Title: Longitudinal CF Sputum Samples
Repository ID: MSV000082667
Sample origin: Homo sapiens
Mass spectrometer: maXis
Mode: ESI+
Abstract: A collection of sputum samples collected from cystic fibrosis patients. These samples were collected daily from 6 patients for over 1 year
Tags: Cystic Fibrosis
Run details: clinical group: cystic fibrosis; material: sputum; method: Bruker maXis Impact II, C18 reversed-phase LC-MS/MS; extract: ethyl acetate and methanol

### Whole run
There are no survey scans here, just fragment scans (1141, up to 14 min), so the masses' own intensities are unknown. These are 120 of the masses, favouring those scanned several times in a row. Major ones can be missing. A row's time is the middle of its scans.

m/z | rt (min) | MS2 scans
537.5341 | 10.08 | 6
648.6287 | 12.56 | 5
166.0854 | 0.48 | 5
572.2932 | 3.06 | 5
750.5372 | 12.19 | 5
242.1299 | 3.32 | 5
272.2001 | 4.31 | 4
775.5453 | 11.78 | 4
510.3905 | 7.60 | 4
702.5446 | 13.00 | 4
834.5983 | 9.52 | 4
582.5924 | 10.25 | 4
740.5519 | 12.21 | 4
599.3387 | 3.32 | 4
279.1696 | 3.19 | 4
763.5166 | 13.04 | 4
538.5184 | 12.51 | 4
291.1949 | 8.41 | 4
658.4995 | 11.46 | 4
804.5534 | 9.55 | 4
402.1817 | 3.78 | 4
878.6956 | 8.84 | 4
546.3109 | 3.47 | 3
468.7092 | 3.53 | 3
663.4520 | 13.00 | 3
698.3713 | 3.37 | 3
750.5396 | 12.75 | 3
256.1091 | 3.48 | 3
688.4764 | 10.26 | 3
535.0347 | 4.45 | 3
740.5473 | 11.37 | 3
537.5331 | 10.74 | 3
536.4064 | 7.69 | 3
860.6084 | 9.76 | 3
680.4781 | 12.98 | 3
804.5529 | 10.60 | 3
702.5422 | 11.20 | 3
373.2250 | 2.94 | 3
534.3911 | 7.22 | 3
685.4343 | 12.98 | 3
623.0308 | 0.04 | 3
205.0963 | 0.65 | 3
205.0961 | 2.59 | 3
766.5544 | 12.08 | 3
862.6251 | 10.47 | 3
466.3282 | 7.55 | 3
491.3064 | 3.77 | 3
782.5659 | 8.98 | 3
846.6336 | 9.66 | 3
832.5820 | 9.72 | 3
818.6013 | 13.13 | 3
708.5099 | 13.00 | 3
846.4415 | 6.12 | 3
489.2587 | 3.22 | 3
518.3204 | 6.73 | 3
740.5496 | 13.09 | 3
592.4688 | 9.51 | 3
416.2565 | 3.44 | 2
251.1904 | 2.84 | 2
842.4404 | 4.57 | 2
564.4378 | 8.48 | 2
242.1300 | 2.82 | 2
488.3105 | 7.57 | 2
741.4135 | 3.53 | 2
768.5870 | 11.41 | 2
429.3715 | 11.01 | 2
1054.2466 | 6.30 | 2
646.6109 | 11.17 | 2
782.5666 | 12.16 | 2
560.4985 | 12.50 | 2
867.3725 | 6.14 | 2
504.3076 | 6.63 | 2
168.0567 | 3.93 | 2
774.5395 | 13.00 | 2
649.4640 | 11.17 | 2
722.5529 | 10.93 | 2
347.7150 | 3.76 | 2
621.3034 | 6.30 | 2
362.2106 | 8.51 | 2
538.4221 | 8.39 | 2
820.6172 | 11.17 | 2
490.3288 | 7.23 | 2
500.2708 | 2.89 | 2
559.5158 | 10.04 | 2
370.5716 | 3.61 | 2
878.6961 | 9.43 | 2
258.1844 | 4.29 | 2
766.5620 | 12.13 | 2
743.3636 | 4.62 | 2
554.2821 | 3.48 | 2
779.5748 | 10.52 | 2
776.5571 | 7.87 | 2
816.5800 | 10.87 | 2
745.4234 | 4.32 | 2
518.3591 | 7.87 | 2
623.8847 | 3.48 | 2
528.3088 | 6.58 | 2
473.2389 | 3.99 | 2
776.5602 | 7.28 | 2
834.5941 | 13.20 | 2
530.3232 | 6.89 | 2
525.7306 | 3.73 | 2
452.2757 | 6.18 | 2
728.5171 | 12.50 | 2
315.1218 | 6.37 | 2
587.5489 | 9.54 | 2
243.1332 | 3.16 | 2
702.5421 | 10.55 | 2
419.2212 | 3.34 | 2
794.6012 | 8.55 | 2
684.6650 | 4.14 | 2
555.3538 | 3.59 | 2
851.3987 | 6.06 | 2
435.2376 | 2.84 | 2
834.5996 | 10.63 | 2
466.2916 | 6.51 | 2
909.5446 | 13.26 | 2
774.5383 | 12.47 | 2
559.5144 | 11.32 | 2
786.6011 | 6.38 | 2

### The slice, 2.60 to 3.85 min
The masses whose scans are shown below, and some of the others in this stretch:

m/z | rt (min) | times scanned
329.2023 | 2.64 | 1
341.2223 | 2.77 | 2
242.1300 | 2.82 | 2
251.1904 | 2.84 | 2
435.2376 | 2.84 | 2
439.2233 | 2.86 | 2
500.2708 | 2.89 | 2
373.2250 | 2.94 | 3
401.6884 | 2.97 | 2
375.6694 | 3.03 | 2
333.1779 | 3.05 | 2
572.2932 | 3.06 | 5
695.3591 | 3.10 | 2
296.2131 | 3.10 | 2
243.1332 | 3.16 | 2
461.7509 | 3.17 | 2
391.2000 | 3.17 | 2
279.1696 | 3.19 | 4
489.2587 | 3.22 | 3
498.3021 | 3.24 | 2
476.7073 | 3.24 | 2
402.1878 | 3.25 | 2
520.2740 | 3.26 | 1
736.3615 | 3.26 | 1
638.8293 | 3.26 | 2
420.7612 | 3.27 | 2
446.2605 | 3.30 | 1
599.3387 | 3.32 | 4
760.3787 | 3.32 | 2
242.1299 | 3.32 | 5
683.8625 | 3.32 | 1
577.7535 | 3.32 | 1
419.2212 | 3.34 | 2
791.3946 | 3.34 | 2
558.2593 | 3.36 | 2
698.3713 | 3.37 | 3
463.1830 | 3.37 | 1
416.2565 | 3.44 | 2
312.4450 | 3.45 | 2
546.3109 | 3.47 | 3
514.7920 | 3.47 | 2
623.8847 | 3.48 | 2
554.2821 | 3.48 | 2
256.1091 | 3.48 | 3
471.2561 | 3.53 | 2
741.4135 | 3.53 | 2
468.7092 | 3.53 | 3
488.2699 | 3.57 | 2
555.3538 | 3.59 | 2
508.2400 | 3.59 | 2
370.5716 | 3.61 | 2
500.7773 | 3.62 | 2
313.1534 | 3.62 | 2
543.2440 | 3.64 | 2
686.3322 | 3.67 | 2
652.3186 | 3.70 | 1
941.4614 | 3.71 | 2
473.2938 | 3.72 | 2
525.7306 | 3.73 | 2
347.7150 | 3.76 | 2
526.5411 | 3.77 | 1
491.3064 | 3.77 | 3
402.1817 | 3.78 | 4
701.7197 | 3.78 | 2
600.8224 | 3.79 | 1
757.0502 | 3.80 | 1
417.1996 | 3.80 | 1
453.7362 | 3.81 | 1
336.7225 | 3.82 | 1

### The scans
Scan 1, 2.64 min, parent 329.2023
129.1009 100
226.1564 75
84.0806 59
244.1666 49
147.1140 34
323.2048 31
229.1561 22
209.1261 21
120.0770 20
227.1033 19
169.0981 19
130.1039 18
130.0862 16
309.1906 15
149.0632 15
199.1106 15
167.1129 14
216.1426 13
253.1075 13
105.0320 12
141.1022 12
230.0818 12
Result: Low-mass fragments fit 84.0806 C5H10N+. Often a marker: 84.0806 (lysine or pipecolate immonium); isomers are possible.

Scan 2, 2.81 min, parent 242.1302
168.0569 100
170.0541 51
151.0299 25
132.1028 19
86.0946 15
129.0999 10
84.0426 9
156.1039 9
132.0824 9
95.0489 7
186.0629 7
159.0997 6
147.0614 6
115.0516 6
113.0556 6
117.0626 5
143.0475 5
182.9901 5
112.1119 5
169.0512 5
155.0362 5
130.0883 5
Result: [M+H]+ of C13H20ClNO; best candidate, uncertain: threo-Dihydrobupropion, CC(NC(C)(C)C)C(O)c1cccc(Cl)c1. Much of the strong signal is not assigned to this ion.

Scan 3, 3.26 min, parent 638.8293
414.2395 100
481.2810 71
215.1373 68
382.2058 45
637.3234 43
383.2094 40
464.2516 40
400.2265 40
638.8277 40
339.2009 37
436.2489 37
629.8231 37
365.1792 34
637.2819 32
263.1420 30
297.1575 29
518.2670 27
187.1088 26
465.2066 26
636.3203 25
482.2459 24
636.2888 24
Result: No annotation.

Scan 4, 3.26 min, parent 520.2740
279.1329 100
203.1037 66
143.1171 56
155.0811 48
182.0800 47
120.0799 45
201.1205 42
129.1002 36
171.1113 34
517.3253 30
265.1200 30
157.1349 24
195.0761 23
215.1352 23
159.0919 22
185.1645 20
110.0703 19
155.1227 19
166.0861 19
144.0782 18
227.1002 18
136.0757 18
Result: Best ion formula, uncertain: C25H38N5O7+. A better scan would help confirm this.
Peak formulas, by exact mass:
- 110.0703 = C5H8N3+
- 120.0799 = C8H10N+
- 136.0757 = C8H10NO+
- 143.1171 = C7H15N2O+
- 155.0811 = C7H11N2O2+
- 166.0861 = C9H12NO2+
- 171.1113 = C8H15N2O2+
- 182.0800 = C9H12NO3+
- 185.1645 = C10H21N2O+
- 195.0761 = C9H11N2O3+
- 203.1037 = C11H13N3O+•
- 227.1002 = C8H13N5O3+•
- 265.1200 = C18H17O2+
- 279.1329 = C14H19N2O4+

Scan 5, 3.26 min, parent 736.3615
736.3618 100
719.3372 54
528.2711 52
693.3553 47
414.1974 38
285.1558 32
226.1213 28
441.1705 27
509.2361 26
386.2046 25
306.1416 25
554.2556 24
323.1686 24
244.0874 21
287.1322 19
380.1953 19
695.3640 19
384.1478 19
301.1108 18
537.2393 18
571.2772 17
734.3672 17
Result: Tentative formulas, best first: C36H54N3O13+ 0.13. Neutral losses: HNCO to 693.3553.

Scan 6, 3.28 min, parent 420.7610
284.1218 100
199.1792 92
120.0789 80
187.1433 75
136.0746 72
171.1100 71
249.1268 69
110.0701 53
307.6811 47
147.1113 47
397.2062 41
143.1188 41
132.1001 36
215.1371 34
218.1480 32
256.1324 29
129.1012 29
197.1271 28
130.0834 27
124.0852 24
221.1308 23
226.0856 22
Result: Low-mass fragments fit 147.1113 C6H15N2O2+, 136.0746 C8H10NO+, 129.1012 C6H13N2O+, 110.0701 C5H8N3+. Often a marker: 136.0746 (tyrosine immonium), 110.0701 (histidine immonium); isomers are possible.

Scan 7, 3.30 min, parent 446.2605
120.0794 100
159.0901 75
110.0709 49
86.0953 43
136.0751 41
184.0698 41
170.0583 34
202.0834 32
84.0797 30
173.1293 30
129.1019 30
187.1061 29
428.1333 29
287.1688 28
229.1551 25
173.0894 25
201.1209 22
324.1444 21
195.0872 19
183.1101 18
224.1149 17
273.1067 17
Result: Low-mass fragments fit 159.0901 C10H11N2+, 136.0751 C8H10NO+, 129.1019 C6H13N2O+, 120.0794 C8H10N+, 86.0953 C5H12N+, 84.0797 C5H10N+. Often a marker: 159.0901 (tryptophan immonium), 136.0751 (tyrosine immonium), 120.0794 (phenylalanine immonium); isomers are possible.

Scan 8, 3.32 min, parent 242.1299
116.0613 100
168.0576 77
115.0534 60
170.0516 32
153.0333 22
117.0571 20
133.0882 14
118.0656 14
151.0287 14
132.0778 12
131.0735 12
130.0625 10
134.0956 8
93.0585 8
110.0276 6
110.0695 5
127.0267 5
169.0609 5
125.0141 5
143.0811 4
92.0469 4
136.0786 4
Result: [M+H]+ of C13H20ClNO: threo-Dihydrobupropion, CC(NC(C)(C)C)C(O)c1cccc(Cl)c1. Likely class: Benzene and substituted derivatives.
Ranked candidates for C13H20ClNO [M+H]+:
- 94% threo-Dihydrobupropion, CC(NC(C)(C)C)C(O)c1cccc(Cl)c1
- 6% none of these
Peak formulas, by exact mass:
- 115.0534 = C9H7+
- 116.0613 = C9H8+•
- 125.0141 = C7H6Cl+ chlorobenzyl
- 134.0956 = C9H12N+
- 153.0333 = C8H8ClN+•

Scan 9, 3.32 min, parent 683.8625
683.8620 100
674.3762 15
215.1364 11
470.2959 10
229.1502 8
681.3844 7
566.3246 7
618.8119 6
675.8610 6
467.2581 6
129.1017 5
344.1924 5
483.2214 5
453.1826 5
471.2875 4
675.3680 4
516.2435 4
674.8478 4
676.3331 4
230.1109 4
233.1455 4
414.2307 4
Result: Low-mass fragments fit 129.1017 C6H13N2O+.

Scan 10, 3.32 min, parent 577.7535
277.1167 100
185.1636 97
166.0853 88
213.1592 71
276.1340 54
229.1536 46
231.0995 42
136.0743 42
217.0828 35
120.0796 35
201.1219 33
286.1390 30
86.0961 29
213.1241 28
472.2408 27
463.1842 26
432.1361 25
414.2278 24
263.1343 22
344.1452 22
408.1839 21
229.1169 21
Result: Low-mass fragments fit 120.0796 C8H10N+, 86.0961 C5H12N+. Often a marker: 120.0796 (phenylalanine immonium), 86.0961 (leucine or isoleucine immonium); isomers are possible.

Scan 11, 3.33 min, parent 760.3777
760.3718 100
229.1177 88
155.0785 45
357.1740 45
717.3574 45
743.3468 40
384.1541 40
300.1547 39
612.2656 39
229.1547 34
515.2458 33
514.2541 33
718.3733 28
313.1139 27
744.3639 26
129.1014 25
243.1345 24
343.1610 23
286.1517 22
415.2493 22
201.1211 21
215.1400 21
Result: Neutral losses: NH3 to 743.3468. Low-mass fragments fit 129.1014 C6H13N2O+.

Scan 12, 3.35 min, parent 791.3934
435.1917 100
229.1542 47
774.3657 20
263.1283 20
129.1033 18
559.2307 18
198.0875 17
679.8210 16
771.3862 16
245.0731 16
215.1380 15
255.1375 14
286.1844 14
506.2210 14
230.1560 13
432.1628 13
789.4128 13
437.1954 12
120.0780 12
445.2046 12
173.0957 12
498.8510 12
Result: Neutral losses: NH3 to 774.3657, HF to 771.3862.

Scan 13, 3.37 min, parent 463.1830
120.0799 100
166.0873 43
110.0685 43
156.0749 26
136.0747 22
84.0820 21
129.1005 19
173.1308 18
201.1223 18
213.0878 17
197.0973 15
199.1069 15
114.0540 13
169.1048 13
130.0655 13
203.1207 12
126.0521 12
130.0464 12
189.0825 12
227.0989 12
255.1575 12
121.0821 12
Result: Low-mass fragments fit 173.1308 C13H17+, 136.0747 C8H10NO+, 120.0799 C8H10N+, 114.0540 C5H8NO2+. Often a marker: 136.0747 (tyrosine immonium), 120.0799 (phenylalanine immonium); isomers are possible.

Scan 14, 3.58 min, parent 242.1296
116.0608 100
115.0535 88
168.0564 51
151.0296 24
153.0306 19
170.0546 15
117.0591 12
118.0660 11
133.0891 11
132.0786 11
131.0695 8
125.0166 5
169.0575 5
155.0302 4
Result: [M+H]+ of C13H20ClNO: threo-Dihydrobupropion, CC(NC(C)(C)C)C(O)c1cccc(Cl)c1. Likely class: Benzene and substituted derivatives.
Ranked candidates for C13H20ClNO [M+H]+:
- 96% threo-Dihydrobupropion, CC(NC(C)(C)C)C(O)c1cccc(Cl)c1
- 4% none of these
Peak formulas, by exact mass:
- 115.0535 = C9H7+
- 116.0608 = C9H8+•
- 168.0564 = C9H11ClN+ (C4H10O lost)

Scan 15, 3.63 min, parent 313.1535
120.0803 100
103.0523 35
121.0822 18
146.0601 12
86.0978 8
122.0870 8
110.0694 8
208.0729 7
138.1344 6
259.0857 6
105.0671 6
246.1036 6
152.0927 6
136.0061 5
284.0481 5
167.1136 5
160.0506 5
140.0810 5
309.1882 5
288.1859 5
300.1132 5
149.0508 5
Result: C18H21N2O3+; most likely C18H20N2O3 as [M+H]+. No structure assigned. Likely class: Carboxylic acids and derivatives.
Ranked candidates for C18H20N2O3 [M+H]+:
- 36% Phe-Phe, NC(Cc1ccccc1)C(=O)NC(Cc1ccccc1)C(=O)O
- 64% none of these
Peak formulas, by exact mass:
- 120.0803 = C8H10N+
- 146.0601 = C9H8NO+

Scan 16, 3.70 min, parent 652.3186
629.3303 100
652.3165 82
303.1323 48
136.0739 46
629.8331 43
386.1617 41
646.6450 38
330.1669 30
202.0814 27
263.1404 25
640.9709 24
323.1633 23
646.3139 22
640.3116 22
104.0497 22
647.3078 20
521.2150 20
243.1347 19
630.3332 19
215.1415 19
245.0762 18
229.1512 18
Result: No annotation.

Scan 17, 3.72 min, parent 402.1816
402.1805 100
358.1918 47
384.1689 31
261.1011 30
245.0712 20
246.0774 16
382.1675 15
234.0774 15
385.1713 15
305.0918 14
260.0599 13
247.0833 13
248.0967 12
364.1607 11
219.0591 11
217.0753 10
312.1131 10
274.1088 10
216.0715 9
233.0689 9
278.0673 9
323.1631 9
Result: Tentative: moxifloxacin (C21H24FN3O4, [M+H]+), COc1c(N2CC3CCCNC3C2)c(F)cc2c(=O)c(C(=O)O)cn(C3CC3)c12, or a close isomer.
Peak formulas, by exact mass:
- 219.0591 = C16H8F+
- 234.0774 = C15H10N2O+•
- 245.0712 = C13H10FN2O2+
- 246.0774 = C13H11FN2O2+•
- 247.0833 = C13H13NO4+•
- 261.1011 = C14H14FN2O2+
- 305.0918 = C15H14FN2O4+ (C6H11N lost)
- 312.1131 = C17H15FN3O2+ (C4H10O2 lost)
- 358.1918 = C20H25FN3O2+ (CO2 lost)
- 384.1689 = C21H23FN3O3+ (H2O lost)
- 402.1805 = C21H25FN3O4+ (precursor)

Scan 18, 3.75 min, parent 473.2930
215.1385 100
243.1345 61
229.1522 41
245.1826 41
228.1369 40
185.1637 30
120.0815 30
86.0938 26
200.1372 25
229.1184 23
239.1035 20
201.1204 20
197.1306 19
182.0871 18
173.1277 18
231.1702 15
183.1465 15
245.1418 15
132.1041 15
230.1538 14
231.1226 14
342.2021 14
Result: Low-mass fragments fit 173.1277 C8H17N2O2+.

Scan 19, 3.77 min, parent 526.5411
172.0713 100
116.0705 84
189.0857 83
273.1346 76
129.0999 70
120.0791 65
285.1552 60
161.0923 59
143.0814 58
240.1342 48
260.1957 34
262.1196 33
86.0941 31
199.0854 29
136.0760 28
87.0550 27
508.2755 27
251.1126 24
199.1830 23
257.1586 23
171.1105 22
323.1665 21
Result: Low-mass fragments fit 116.0705 C5H10NO2+, 87.0550 C3H7N2O+.

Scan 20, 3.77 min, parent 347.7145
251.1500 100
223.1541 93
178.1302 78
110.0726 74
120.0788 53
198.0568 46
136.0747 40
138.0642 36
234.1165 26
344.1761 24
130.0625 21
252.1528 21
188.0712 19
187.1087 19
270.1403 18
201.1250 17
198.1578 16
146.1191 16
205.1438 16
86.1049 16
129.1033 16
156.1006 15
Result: Low-mass fragments fit 136.0747 C8H10NO+. Often a marker: 136.0747 (tyrosine immonium); isomers are possible.

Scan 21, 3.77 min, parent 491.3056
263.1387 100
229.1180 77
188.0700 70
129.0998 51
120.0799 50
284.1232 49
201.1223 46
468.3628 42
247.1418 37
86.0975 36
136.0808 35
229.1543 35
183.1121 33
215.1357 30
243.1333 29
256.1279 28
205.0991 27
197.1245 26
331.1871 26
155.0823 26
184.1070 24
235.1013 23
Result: Low-mass fragments fit 120.0799 C8H10N+. Often a marker: 120.0799 (phenylalanine immonium); isomers are possible.

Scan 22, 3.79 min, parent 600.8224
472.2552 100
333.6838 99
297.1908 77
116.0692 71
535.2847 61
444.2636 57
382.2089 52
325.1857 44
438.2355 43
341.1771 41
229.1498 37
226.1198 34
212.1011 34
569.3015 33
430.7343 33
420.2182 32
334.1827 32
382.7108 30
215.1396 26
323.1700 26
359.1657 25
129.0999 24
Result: Low-mass fragments fit 116.0692 C5H10NO2+.

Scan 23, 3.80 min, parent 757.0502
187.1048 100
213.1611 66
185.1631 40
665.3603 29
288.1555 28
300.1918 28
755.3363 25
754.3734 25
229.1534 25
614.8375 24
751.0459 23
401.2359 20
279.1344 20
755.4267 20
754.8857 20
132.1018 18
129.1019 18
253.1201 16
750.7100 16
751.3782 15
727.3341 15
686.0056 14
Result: Low-mass fragments fit 132.1018 C6H14NO2+, 129.1019 C6H13N2O+.

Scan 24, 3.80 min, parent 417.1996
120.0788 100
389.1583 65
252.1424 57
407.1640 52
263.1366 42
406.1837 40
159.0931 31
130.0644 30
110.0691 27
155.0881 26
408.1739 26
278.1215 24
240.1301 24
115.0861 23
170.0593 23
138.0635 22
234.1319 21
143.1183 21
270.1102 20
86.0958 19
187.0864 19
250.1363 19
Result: Low-mass fragments fit 130.0644 C9H8N+, 115.0861 C5H11N2O+, 86.0958 C5H12N+. Often a marker: 130.0644 (indole methylene), 86.0958 (leucine or isoleucine immonium); isomers are possible.

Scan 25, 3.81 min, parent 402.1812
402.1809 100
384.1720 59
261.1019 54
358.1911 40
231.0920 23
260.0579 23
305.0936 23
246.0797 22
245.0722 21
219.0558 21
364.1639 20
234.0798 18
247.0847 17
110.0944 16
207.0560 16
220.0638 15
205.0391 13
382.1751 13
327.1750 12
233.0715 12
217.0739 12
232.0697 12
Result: [M+H]+ of C21H24FN3O4; best candidate, uncertain: moxifloxacin, COc1c(N2CC3CCCNC3C2)c(F)cc2c(=O)c(C(=O)O)cn(C3CC3)c12. Likely class: Quinolines and derivatives.
Ranked candidates for C21H24FN3O4 [M+H]+:
- 66% moxifloxacin, COc1c(N2CC3CCCNC3C2)c(F)cc2c(=O)c(C(=O)O)cn(C3CC3)c12
- 5% COc1c(N2CCC(=CCN)CC2)c(F)cc2c(=O)c(C(=O)O)cn(C3CC3)c12
- 4% COc1c(N2CCC3CC(N)C3C2)c(F)cc2c(=O)c(C(=O)O)cn(C3CC3)c12
- 4% COc1c(N2CC3C(N)CC3(C)C2)c(F)cc2c(=O)c(C(=O)O)cn(C3CC3)c12
- 3% COc1cc2c(=O)c(C(=O)O)cn(C3CC3)c2c(F)c1N1CC2CCCNC2C1
- 18% none of these
Peak formulas, by exact mass:
- 207.0560 = C10H8FN2O2+
- 217.0739 = C15H9N2+
- 219.0558 = C11H8FN2O2+
- 220.0638 = C11H9FN2O2+•
- 231.0920 = C13H12FN2O+
- 232.0697 = C11H10N3O3+
- 233.0715 = C12H10FN2O2+
- 260.0579 = C13H9FN2O3+•
- 261.1019 = C14H14FN2O2+
- 305.0936 = C18H12FN3O+•
- 358.1911 = C20H25FN3O2+ (CO2 lost)
- 382.1751 = C21H24N3O4+ (HF lost)
- 402.1809 = C21H25FN3O4+ (precursor)

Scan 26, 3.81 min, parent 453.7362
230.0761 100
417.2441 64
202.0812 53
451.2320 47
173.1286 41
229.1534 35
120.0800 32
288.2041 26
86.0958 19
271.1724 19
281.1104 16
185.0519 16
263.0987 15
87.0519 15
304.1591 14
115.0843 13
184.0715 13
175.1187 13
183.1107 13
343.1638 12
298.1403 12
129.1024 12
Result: Low-mass fragments fit 120.0800 C8H10N+, 86.0958 C5H12N+. Often a marker: 120.0800 (phenylalanine immonium); isomers are possible.

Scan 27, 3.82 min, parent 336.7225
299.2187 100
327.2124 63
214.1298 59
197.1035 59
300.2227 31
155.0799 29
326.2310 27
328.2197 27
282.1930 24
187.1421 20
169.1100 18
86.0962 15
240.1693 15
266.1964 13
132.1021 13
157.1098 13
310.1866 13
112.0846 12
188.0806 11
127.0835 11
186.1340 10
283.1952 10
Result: Low-mass fragments fit 86.0962 C5H12N+. Often a marker: 86.0962 (leucine or isoleucine immonium); isomers are possible.

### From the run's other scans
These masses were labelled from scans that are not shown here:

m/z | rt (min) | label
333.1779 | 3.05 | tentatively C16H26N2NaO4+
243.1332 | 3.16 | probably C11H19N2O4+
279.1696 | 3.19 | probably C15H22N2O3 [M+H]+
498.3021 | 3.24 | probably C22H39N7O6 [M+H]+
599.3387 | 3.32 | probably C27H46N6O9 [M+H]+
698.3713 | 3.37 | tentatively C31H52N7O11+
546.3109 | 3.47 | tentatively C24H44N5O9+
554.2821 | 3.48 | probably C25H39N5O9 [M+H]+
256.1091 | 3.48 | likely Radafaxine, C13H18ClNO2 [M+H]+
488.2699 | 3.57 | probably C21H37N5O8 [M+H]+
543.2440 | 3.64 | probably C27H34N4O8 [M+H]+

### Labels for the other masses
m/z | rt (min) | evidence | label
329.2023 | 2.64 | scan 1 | not assigned
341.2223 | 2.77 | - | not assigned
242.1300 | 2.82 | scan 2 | tentatively threo-Dihydrobupropion, C13H20ClNO [M+H]+ (the spectrum may be mixed)
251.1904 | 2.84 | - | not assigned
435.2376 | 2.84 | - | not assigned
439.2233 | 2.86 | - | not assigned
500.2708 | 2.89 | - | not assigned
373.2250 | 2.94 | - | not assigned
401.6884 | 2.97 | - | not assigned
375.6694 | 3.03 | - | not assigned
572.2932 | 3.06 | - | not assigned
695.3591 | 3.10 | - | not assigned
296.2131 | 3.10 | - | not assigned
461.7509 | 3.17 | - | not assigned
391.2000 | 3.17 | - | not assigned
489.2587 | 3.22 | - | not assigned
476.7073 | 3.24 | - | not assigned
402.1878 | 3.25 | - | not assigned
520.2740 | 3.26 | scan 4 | tentatively C25H38N5O7+
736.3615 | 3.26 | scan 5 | not assigned
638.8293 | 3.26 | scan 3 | not assigned
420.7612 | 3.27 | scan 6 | not assigned
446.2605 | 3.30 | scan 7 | not assigned
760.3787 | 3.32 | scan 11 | not assigned
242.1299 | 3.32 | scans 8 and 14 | threo-Dihydrobupropion, C13H20ClNO [M+H]+
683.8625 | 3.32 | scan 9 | not assigned
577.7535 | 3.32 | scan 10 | not assigned
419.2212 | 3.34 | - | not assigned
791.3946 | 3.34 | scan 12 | not assigned
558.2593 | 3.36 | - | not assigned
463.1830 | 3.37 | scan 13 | not assigned
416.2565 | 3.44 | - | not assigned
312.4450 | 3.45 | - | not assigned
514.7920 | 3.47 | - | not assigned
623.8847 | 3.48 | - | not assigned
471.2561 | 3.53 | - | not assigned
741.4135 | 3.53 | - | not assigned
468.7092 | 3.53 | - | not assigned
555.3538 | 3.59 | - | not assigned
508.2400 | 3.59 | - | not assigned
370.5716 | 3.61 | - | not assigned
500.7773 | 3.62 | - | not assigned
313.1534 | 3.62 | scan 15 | probably C18H20N2O3 [M+H]+
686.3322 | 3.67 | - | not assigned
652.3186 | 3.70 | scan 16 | not assigned
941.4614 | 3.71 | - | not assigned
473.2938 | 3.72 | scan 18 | not assigned
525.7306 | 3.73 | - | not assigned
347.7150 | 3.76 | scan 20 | not assigned
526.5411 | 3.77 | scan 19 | not assigned
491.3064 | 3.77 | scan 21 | not assigned
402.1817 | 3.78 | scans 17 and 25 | tentatively moxifloxacin or an isomer, C21H24FN3O4 [M+H]+
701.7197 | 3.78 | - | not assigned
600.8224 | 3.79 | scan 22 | not assigned
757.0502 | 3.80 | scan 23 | not assigned
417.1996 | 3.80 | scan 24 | not assigned
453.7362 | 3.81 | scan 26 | not assigned
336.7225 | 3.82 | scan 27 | not assigned